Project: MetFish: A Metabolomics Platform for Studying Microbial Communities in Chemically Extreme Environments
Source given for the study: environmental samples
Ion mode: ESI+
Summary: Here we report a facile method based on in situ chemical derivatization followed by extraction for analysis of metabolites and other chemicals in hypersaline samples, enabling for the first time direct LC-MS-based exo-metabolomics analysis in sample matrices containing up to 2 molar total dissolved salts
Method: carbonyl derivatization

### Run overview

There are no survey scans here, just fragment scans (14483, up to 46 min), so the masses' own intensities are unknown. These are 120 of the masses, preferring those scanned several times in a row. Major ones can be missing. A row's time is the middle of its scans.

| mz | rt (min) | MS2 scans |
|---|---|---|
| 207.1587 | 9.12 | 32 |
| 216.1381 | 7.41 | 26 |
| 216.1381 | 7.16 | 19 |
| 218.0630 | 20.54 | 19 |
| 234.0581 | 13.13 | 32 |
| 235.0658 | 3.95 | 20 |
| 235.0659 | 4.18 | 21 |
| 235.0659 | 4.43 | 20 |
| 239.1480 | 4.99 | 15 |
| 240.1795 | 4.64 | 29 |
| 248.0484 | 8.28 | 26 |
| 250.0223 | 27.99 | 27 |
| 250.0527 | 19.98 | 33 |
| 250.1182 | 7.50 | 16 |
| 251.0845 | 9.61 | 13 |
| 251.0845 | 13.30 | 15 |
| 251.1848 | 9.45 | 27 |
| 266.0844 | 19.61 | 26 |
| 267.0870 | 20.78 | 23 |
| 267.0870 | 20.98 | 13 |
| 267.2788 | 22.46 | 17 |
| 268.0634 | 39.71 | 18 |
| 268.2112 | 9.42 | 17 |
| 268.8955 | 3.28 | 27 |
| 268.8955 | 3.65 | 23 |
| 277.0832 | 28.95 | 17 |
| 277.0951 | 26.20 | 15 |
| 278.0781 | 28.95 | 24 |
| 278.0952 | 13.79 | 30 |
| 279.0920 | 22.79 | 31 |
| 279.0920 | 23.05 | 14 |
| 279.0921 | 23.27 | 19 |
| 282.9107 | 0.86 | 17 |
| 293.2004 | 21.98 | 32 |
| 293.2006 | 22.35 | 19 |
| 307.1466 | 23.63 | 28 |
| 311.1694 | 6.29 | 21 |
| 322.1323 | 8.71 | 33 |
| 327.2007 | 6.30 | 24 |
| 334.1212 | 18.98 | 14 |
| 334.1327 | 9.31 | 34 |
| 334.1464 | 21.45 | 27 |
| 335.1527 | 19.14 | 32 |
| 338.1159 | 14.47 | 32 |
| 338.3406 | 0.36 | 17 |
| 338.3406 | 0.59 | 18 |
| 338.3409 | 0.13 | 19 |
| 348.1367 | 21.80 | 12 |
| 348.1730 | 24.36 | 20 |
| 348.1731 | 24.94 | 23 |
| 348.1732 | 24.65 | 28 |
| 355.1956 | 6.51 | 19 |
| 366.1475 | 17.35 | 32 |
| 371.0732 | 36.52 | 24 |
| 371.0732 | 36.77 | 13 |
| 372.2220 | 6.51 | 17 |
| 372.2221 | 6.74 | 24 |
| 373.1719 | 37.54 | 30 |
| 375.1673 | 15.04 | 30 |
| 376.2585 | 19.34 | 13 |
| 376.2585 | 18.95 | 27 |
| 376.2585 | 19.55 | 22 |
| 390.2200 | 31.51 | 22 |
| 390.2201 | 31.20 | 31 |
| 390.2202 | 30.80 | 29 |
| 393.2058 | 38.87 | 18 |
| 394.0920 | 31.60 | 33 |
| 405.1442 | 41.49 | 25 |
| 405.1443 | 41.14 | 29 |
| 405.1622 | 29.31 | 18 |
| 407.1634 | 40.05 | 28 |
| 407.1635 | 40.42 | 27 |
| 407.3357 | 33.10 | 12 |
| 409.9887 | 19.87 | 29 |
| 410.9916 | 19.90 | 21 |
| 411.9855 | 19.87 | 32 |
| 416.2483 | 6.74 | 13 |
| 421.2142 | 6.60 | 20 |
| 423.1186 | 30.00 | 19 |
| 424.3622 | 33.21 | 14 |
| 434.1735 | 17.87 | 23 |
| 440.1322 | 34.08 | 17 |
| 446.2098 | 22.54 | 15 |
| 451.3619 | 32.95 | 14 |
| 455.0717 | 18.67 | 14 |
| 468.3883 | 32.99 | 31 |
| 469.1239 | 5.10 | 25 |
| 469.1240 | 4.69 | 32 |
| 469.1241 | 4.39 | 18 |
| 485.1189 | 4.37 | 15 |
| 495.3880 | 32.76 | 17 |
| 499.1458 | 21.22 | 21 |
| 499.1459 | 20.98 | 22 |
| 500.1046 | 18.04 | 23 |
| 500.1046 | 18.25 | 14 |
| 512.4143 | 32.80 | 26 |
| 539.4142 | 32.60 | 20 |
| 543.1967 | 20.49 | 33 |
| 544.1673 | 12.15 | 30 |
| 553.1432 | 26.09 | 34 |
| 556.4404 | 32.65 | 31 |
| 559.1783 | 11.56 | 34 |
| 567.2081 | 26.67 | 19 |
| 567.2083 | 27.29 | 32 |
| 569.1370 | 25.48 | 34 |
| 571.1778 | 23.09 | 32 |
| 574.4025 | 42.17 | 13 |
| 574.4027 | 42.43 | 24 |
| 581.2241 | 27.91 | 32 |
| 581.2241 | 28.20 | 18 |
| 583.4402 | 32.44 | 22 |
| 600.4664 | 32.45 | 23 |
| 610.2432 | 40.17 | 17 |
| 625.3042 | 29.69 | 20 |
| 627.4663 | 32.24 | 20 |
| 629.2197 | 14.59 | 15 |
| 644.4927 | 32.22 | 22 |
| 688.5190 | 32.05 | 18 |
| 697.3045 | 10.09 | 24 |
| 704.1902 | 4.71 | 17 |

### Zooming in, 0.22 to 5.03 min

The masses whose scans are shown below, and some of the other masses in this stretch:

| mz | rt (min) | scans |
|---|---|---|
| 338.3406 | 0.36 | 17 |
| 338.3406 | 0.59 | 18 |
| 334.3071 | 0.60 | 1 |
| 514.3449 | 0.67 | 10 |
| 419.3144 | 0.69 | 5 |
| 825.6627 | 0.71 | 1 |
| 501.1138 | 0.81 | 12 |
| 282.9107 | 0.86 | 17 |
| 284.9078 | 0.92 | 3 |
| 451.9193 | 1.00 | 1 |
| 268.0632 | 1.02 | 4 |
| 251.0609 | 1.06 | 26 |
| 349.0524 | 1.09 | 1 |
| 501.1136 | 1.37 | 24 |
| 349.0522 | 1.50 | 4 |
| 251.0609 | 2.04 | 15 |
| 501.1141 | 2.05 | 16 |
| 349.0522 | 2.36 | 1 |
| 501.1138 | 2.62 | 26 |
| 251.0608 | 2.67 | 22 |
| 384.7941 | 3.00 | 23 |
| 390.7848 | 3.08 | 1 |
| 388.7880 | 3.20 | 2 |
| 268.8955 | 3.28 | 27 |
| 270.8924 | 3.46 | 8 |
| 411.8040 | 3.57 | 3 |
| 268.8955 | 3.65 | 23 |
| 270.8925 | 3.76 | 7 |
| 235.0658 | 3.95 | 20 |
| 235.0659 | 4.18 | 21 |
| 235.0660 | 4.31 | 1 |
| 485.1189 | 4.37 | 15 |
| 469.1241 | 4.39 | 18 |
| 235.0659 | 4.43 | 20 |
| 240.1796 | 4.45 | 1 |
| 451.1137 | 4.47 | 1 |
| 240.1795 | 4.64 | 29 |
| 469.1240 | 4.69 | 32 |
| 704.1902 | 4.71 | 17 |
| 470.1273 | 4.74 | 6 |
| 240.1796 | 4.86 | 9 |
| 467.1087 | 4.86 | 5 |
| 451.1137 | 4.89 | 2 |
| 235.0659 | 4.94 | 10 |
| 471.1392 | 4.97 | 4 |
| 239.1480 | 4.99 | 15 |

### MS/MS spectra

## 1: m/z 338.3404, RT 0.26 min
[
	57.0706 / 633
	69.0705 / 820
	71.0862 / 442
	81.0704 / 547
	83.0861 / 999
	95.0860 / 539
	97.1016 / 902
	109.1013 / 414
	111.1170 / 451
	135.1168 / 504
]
C22H44NO+; most likely C22H43NO as [M+H]+. No structure assigned. Class: Fatty Acyls.
Peaks: m/z 135.1168 C10H15+; m/z 111.1170 C8H15+; m/z 109.1013 C8H13+; m/z 97.1016 C7H13+; m/z 95.0860 C7H11+; m/z 83.0861 C6H11+; m/z 81.0704 C6H9+; m/z 71.0862 C5H11+; m/z 69.0705 C5H9+; m/z 57.0706 C4H9+

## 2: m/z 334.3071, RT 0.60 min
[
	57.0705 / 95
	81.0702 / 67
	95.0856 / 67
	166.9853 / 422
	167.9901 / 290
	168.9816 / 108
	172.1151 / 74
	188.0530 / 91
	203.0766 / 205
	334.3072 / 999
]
Best ion formula, uncertain: C20H41NNaO+. This ion alone may not settle the call.

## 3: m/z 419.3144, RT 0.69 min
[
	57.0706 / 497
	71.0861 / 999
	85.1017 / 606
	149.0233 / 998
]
C26H43O4+; most likely C26H42O4 as [M+H]+. No structure assigned. Class: Benzene and substituted derivatives.
Peaks: m/z 149.0233 C8H5O3+; m/z 85.1017 C6H13+; m/z 71.0861 C5H11+; m/z 57.0706 C4H9+

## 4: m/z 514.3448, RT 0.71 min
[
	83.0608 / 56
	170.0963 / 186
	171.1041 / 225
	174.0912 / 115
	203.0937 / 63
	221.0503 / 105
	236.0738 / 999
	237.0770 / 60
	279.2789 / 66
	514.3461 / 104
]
Best ion formula, uncertain: C30H48N3O2S+.
Peaks: m/z 514.3461 C30H48N3O2S+ precursor; m/z 279.2789 C18H35N2+; m/z 83.0608 C4H7N2+

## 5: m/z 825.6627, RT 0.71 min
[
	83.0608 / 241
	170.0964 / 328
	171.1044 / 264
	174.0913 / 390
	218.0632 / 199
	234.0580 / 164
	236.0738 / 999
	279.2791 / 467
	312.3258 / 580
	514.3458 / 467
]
Formula: undetermined. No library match.

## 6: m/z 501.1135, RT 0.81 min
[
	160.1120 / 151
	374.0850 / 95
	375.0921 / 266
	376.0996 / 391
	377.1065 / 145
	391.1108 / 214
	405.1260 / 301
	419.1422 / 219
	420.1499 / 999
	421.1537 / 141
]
Best ion formula, uncertain: C24H25N2O6S2+.
Peaks: m/z 420.1499 C24H22NO6+; m/z 419.1422 C24H23N2O3S+; m/z 405.1260 C23H21N2O3S+; m/z 391.1108 C22H19N2O3S+; m/z 376.0996 C22H18NO3S+; m/z 374.0850 C22H16NO3S+; m/z 160.1120 C11H14N+

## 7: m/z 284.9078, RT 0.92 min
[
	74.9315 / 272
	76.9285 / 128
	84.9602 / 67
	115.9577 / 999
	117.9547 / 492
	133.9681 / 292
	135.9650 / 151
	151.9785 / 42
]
Reads as inorganic or metal-containing ion.

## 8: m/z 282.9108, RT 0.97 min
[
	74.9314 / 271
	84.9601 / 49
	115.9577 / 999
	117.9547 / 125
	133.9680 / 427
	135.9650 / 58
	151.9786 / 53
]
Reads as inorganic or metal-containing ion.

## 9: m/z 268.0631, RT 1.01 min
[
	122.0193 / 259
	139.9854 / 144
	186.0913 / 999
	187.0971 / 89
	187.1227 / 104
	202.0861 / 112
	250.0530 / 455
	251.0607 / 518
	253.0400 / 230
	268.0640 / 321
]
C12H14NO4S+; most likely C12H13NO4S as [M+H]+. No structure assigned. Class: Naphthalenes.
Peaks: m/z 268.0640 C12H14NO4S+ precursor; m/z 250.0530 C12H12NO3S+; m/z 202.0861 C12H12NO2+; m/z 186.0913 C12H12NO+
Ranked candidates for C12H13NO4S [M+H]+: 5-(dimethylamino)-1-hydroxynaphthalene-2-sulfonic acid, CN(C)c1cccc2c(O)c(S(=O)(=O)O)ccc12 0.34; 6-(dimethylamino)-4-hydroxynaphthalene-2-sulfonic acid, CN(C)c1ccc2cc(S(=O)(=O)O)cc(O)c2c1 0.03; none of these 0.63

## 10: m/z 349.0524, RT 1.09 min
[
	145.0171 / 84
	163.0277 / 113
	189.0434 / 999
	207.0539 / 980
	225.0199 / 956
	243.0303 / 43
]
Formula candidates: C10H14N4O8P+, score 0.16. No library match.

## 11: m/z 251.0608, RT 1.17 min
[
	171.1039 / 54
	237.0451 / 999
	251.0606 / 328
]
Best ion formula, uncertain: C10H11N4O2S+.
Peaks: m/z 251.0606 C10H11N4O2S+ precursor; m/z 237.0451 C9H9N4O2S+

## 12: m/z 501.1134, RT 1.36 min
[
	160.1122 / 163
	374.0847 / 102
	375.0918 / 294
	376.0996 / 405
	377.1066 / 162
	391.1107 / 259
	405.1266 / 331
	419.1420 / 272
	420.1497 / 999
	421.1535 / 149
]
Best ion formula, uncertain: C24H25N2O6S2+.
Peaks: m/z 420.1497 C24H22NO6+; m/z 419.1420 C24H23N2O3S+; m/z 405.1266 C23H21N2O3S+; m/z 391.1107 C22H19N2O3S+; m/z 376.0996 C22H18NO3S+; m/z 374.0847 C22H16NO3S+; m/z 160.1122 C11H14N+

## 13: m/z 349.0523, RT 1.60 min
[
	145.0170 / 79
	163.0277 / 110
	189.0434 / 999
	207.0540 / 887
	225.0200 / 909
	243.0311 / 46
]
Formula candidates: C10H14N4O8P+, score 0.09. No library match.

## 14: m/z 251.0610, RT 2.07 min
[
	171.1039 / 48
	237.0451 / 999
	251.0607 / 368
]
Best ion formula, uncertain: C10H11N4O2S+.
Peaks: m/z 251.0607 C10H11N4O2S+ precursor; m/z 237.0451 C9H9N4O2S+

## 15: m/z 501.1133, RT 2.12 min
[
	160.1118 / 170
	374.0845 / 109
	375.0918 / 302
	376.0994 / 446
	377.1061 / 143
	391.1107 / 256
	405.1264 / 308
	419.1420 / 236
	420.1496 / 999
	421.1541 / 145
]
Best ion formula, uncertain: C24H25N2O6S2+.
Peaks: m/z 420.1496 C24H22NO6+; m/z 419.1420 C24H23N2O3S+; m/z 405.1264 C23H21N2O3S+; m/z 391.1107 C22H19N2O3S+; m/z 376.0994 C22H18NO3S+; m/z 374.0845 C22H16NO3S+; m/z 160.1118 C11H14N+

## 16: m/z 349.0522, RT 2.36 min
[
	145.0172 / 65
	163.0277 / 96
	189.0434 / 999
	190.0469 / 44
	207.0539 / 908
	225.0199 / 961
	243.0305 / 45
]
Formula candidates: C15H14ClN4O2S+, score 0.09. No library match.

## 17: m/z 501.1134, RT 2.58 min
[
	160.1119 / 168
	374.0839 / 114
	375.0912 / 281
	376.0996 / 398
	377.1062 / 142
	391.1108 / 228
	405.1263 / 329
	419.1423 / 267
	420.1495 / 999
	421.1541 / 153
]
Best ion formula, uncertain: C24H25N2O6S2+.
Peaks: m/z 420.1495 C24H22NO6+; m/z 419.1423 C24H23N2O3S+; m/z 405.1263 C23H21N2O3S+; m/z 391.1108 C22H19N2O3S+; m/z 376.0996 C22H18NO3S+; m/z 374.0839 C22H16NO3S+; m/z 160.1119 C11H14N+

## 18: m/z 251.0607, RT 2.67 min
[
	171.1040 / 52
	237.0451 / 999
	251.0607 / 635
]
Best ion formula, uncertain: C10H11N4O2S+.
Peaks: m/z 251.0607 C10H11N4O2S+ precursor; m/z 237.0451 C9H9N4O2S+

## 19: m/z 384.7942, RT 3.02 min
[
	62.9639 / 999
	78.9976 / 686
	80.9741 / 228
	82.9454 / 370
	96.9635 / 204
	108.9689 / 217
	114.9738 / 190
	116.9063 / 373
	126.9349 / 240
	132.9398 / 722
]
Reads as inorganic or metal-containing ion.

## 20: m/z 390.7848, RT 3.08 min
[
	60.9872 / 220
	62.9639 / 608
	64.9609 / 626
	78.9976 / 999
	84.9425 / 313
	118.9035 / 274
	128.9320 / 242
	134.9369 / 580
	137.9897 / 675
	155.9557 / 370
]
Reads as inorganic or metal-containing ion.

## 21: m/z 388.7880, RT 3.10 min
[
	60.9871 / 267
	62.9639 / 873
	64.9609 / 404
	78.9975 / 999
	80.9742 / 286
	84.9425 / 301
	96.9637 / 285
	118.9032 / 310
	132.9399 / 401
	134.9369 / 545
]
Reads as inorganic or metal-containing ion.

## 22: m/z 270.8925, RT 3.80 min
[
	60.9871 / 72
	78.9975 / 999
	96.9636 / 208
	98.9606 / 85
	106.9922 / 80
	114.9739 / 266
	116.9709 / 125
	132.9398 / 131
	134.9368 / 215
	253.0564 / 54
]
Reads as inorganic or metal-containing ion.

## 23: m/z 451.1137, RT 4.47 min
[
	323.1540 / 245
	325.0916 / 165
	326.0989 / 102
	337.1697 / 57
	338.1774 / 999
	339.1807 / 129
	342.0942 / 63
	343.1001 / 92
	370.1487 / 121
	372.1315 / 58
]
Formula candidates: C24H23N2O3S2+, score 0.18. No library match.

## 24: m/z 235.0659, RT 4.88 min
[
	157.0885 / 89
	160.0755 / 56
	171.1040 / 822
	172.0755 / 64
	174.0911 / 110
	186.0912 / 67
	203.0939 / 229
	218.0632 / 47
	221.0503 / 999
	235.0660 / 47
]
Best ion formula, uncertain: C10H11N4OS+.
Peaks: m/z 235.0660 C10H11N4OS+ precursor; m/z 221.0503 C9H9N4OS+; m/z 203.0939 C10H11N4O+

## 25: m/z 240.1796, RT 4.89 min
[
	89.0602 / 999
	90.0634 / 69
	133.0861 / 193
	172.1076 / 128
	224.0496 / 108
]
Tentatively 3,6,9,12-Tetraoxatetradecan-1-ol, CCOCCOCCOCCOCCO (C10H22O5, [M+NH4]+). Class: Organooxygen compounds.
Peaks: m/z 89.0602 C4H9O2+
Ranked candidates for C10H22O5 [M+NH4]+: 3,6,9,12-Tetraoxatetradecan-1-ol, CCOCCOCCOCCOCCO 0.57; Tetraglyme, COCCOCCOCCOCCOC 0.04; none of these 0.39

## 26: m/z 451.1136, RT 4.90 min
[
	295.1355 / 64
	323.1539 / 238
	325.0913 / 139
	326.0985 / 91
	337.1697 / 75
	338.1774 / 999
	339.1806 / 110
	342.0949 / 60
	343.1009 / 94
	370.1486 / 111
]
Formula candidates: C24H23N2O3S2+, score 0.20. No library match.

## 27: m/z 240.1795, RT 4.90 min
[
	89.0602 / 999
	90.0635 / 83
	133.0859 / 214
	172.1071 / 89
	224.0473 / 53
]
Tentatively 3,6,9,12-Tetraoxatetradecan-1-ol, CCOCCOCCOCCOCCO (C10H22O5, [M+NH4]+). Class: Organooxygen compounds.
Peaks: m/z 89.0602 C4H9O2+
Ranked candidates for C10H22O5 [M+NH4]+: 3,6,9,12-Tetraoxatetradecan-1-ol, CCOCCOCCOCCOCCO 0.57; Tetraglyme, COCCOCCOCCOCCOC 0.04; none of these 0.39

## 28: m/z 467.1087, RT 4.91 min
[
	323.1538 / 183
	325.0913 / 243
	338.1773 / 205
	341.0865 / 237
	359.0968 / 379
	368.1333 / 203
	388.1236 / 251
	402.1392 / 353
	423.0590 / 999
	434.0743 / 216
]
Formula candidates: C24H23N2O4S2+, score 0.22. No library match.

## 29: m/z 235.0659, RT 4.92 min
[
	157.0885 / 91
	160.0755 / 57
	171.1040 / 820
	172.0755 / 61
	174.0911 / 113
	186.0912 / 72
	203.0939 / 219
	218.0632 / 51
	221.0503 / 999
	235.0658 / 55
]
Best ion formula, uncertain: C10H11N4OS+.
Peaks: m/z 235.0658 C10H11N4OS+ precursor; m/z 221.0503 C9H9N4OS+; m/z 203.0939 C10H11N4O+

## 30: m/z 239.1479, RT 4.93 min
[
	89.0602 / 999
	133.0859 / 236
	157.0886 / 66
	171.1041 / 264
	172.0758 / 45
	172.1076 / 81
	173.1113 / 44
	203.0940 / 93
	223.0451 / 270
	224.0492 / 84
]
Tentatively pentaethylene glycol, OCCOCCOCCOCCOCCO (C10H22O6, [M+H]+). A better scan would help confirm this.
Peaks: m/z 133.0859 C6H13O3+; m/z 89.0602 C4H9O2+
Ranked candidates for C10H22O6 [M+H]+: pentaethylene glycol, OCCOCCOCCOCCOCCO 0.53; none of these 0.47

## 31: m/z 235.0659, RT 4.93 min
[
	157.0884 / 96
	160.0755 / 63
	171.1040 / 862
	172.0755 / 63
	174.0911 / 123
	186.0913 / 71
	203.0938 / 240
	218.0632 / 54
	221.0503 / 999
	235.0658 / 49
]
Best ion formula, uncertain: C10H11N4OS+.
Peaks: m/z 235.0658 C10H11N4OS+ precursor; m/z 221.0503 C9H9N4OS+; m/z 203.0938 C10H11N4O+

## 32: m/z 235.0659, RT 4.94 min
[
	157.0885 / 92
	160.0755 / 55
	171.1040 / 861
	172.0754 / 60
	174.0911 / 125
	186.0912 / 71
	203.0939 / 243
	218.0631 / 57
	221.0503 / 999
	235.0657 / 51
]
Best ion formula, uncertain: C10H11N4OS+.
Peaks: m/z 235.0657 C10H11N4OS+ precursor; m/z 221.0503 C9H9N4OS+; m/z 203.0939 C10H11N4O+

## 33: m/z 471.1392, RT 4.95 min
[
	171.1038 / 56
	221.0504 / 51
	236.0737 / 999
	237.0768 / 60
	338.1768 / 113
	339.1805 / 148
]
C24H27N2O4S2+; most likely C12H13NO2S as [2M+H]+. No structure assigned. Class: Naphthalenes. This ion alone may not settle the call.
Peaks: m/z 339.1805 C22H27OS+; m/z 338.1768 C21H24NO3+

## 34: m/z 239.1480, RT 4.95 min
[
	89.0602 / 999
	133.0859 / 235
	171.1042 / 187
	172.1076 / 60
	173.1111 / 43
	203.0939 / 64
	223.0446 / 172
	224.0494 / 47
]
Tentatively pentaethylene glycol, OCCOCCOCCOCCOCCO (C10H22O6, [M+H]+). Class: Organooxygen compounds.
Peaks: m/z 133.0859 C6H13O3+; m/z 89.0602 C4H9O2+
Ranked candidates for C10H22O6 [M+H]+: pentaethylene glycol, OCCOCCOCCOCCOCCO 0.56; none of these 0.44

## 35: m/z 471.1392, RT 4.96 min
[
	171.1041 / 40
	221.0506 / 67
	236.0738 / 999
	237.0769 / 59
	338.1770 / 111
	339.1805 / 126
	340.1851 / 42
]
C24H27N2O4S2+; most likely C12H13NO2S as [2M+H]+. No structure assigned. Class: Naphthalenes. This ion alone may not settle the call.
Peaks: m/z 339.1805 C22H27OS+; m/z 338.1770 C21H24NO3+

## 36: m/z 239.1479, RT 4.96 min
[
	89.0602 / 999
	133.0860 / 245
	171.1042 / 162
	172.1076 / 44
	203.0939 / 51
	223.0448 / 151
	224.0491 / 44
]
Tentatively pentaethylene glycol, OCCOCCOCCOCCOCCO (C10H22O6, [M+H]+).
Peaks: m/z 133.0860 C6H13O3+; m/z 89.0602 C4H9O2+
Ranked candidates for C10H22O6 [M+H]+: pentaethylene glycol, OCCOCCOCCOCCOCCO 0.56; none of these 0.44

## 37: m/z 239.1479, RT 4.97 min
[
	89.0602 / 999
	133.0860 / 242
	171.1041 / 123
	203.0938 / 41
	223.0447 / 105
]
Tentatively pentaethylene glycol, OCCOCCOCCOCCOCCO (C10H22O6, [M+H]+).
Peaks: m/z 133.0860 C6H13O3+; m/z 89.0602 C4H9O2+
Ranked candidates for C10H22O6 [M+H]+: pentaethylene glycol, OCCOCCOCCOCCOCCO 0.53; none of these 0.47

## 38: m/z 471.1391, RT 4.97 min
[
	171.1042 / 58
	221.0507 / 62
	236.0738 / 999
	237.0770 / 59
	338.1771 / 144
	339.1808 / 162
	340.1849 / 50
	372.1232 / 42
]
C24H27N2O4S2+; most likely C12H13NO2S as [2M+H]+. No structure assigned. Class: Naphthalenes. This ion alone may not settle the call.
Peaks: m/z 339.1808 C22H27OS+; m/z 338.1771 C21H24NO3+

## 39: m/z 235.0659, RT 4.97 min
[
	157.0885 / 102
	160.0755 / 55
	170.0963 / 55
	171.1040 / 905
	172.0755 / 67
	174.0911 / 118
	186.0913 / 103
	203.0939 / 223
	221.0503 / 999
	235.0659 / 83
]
Best ion formula, uncertain: C10H11N4OS+.
Peaks: m/z 235.0659 C10H11N4OS+ precursor; m/z 221.0503 C9H9N4OS+; m/z 203.0939 C10H11N4O+

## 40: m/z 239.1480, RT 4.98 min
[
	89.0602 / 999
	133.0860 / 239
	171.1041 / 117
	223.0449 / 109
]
C10H23O6+; most likely C10H22O6 as [M+H]+. No structure assigned. A better scan would help confirm this.
Peaks: m/z 133.0860 C6H13O3+; m/z 89.0602 C4H9O2+
Ranked candidates for C10H22O6 [M+H]+: pentaethylene glycol, OCCOCCOCCOCCOCCO 0.43; none of these 0.57

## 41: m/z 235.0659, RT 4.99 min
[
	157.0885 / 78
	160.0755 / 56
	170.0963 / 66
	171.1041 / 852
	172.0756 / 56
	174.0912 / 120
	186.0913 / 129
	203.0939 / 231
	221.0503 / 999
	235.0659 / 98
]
Best ion formula, uncertain: C10H11N4OS+.
Peaks: m/z 235.0659 C10H11N4OS+ precursor; m/z 221.0503 C9H9N4OS+; m/z 203.0939 C10H11N4O+

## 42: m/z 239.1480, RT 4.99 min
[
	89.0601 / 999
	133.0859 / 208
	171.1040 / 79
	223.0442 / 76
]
Likely pentaethylene glycol, OCCOCCOCCOCCOCCO (C10H22O6, [M+H]+). Class: Organooxygen compounds.
Peaks: m/z 133.0859 C6H13O3+ (*CCOCCOCCO); m/z 89.0601 C4H9O2+ (*CCOCCO)
Ranked candidates for C10H22O6 [M+H]+: pentaethylene glycol, OCCOCCOCCOCCOCCO 0.87; none of these 0.13

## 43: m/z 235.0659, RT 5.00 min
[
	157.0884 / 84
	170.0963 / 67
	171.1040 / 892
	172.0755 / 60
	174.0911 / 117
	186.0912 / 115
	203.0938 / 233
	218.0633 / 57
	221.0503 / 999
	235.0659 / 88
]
Best ion formula, uncertain: C10H11N4OS+.
Peaks: m/z 235.0659 C10H11N4OS+ precursor; m/z 221.0503 C9H9N4OS+; m/z 203.0938 C10H11N4O+

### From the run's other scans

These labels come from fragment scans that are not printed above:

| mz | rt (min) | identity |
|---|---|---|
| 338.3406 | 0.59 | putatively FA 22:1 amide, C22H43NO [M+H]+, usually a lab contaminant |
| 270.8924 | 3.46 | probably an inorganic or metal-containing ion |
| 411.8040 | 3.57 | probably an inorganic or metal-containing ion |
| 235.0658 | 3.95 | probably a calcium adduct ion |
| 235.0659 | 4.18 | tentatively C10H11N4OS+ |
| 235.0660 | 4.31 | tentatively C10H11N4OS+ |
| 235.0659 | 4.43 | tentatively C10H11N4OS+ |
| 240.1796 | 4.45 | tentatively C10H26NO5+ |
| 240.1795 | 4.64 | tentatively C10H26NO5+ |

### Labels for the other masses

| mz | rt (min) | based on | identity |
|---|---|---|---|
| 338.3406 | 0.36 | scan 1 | probably C22H43NO [M+H]+ |
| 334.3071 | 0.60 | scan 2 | tentatively C20H41NNaO+ |
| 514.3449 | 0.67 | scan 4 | tentatively C30H48N3O2S+ |
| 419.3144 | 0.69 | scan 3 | probably C26H42O4 [M+H]+ |
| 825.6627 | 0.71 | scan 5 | not assigned |
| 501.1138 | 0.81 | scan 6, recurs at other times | tentatively C24H25N2O6S2+ (perhaps background, or a peak's tail) |
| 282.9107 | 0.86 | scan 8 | probably an inorganic or metal-containing ion |
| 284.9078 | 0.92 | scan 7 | probably an inorganic or metal-containing ion |
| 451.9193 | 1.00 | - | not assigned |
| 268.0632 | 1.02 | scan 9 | probably C12H13NO4S [M+H]+ |
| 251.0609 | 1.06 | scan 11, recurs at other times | tentatively C10H11N4O2S+ (perhaps background, or a peak's tail) |
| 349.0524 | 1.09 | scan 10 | not assigned |
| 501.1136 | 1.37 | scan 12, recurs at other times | tentatively C24H25N2O6S2+ (perhaps background, or a peak's tail) |
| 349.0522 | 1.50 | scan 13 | not assigned |
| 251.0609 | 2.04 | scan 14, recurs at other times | tentatively C10H11N4O2S+ (perhaps background, or a peak's tail) |
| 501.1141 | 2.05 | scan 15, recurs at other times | tentatively C24H25N2O6S2+ (perhaps background, or a peak's tail) |
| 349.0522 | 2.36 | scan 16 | not assigned |
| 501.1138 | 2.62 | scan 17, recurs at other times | tentatively C24H25N2O6S2+ (perhaps background, or a peak's tail) |
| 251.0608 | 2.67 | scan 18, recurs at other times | tentatively C10H11N4O2S+ (perhaps background, or a peak's tail) |
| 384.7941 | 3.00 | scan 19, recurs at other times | probably an inorganic or metal-containing ion (perhaps background, or a peak's tail) |
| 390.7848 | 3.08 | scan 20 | probably an inorganic or metal-containing ion |
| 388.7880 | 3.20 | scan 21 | probably an inorganic or metal-containing ion |
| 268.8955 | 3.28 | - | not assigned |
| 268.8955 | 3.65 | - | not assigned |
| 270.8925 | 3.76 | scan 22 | probably an inorganic or metal-containing ion |
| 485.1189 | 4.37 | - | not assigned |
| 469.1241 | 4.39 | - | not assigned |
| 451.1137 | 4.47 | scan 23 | not assigned |
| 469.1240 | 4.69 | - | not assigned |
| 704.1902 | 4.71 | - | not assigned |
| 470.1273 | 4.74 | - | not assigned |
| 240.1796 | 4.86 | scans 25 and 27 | tentatively 3,6,9,12-Tetraoxatetradecan-1-ol, C10H22O5 [M+NH4]+, usually a lab contaminant |
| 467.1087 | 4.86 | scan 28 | not assigned |
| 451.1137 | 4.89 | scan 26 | not assigned |
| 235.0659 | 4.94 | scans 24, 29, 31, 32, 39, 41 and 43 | tentatively C10H11N4OS+ |
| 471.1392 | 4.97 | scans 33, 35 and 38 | probably C12H13NO2S [2M+H]+ |
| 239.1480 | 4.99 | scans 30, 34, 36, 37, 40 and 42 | likely pentaethylene glycol, C10H22O6 [M+H]+, usually a lab contaminant |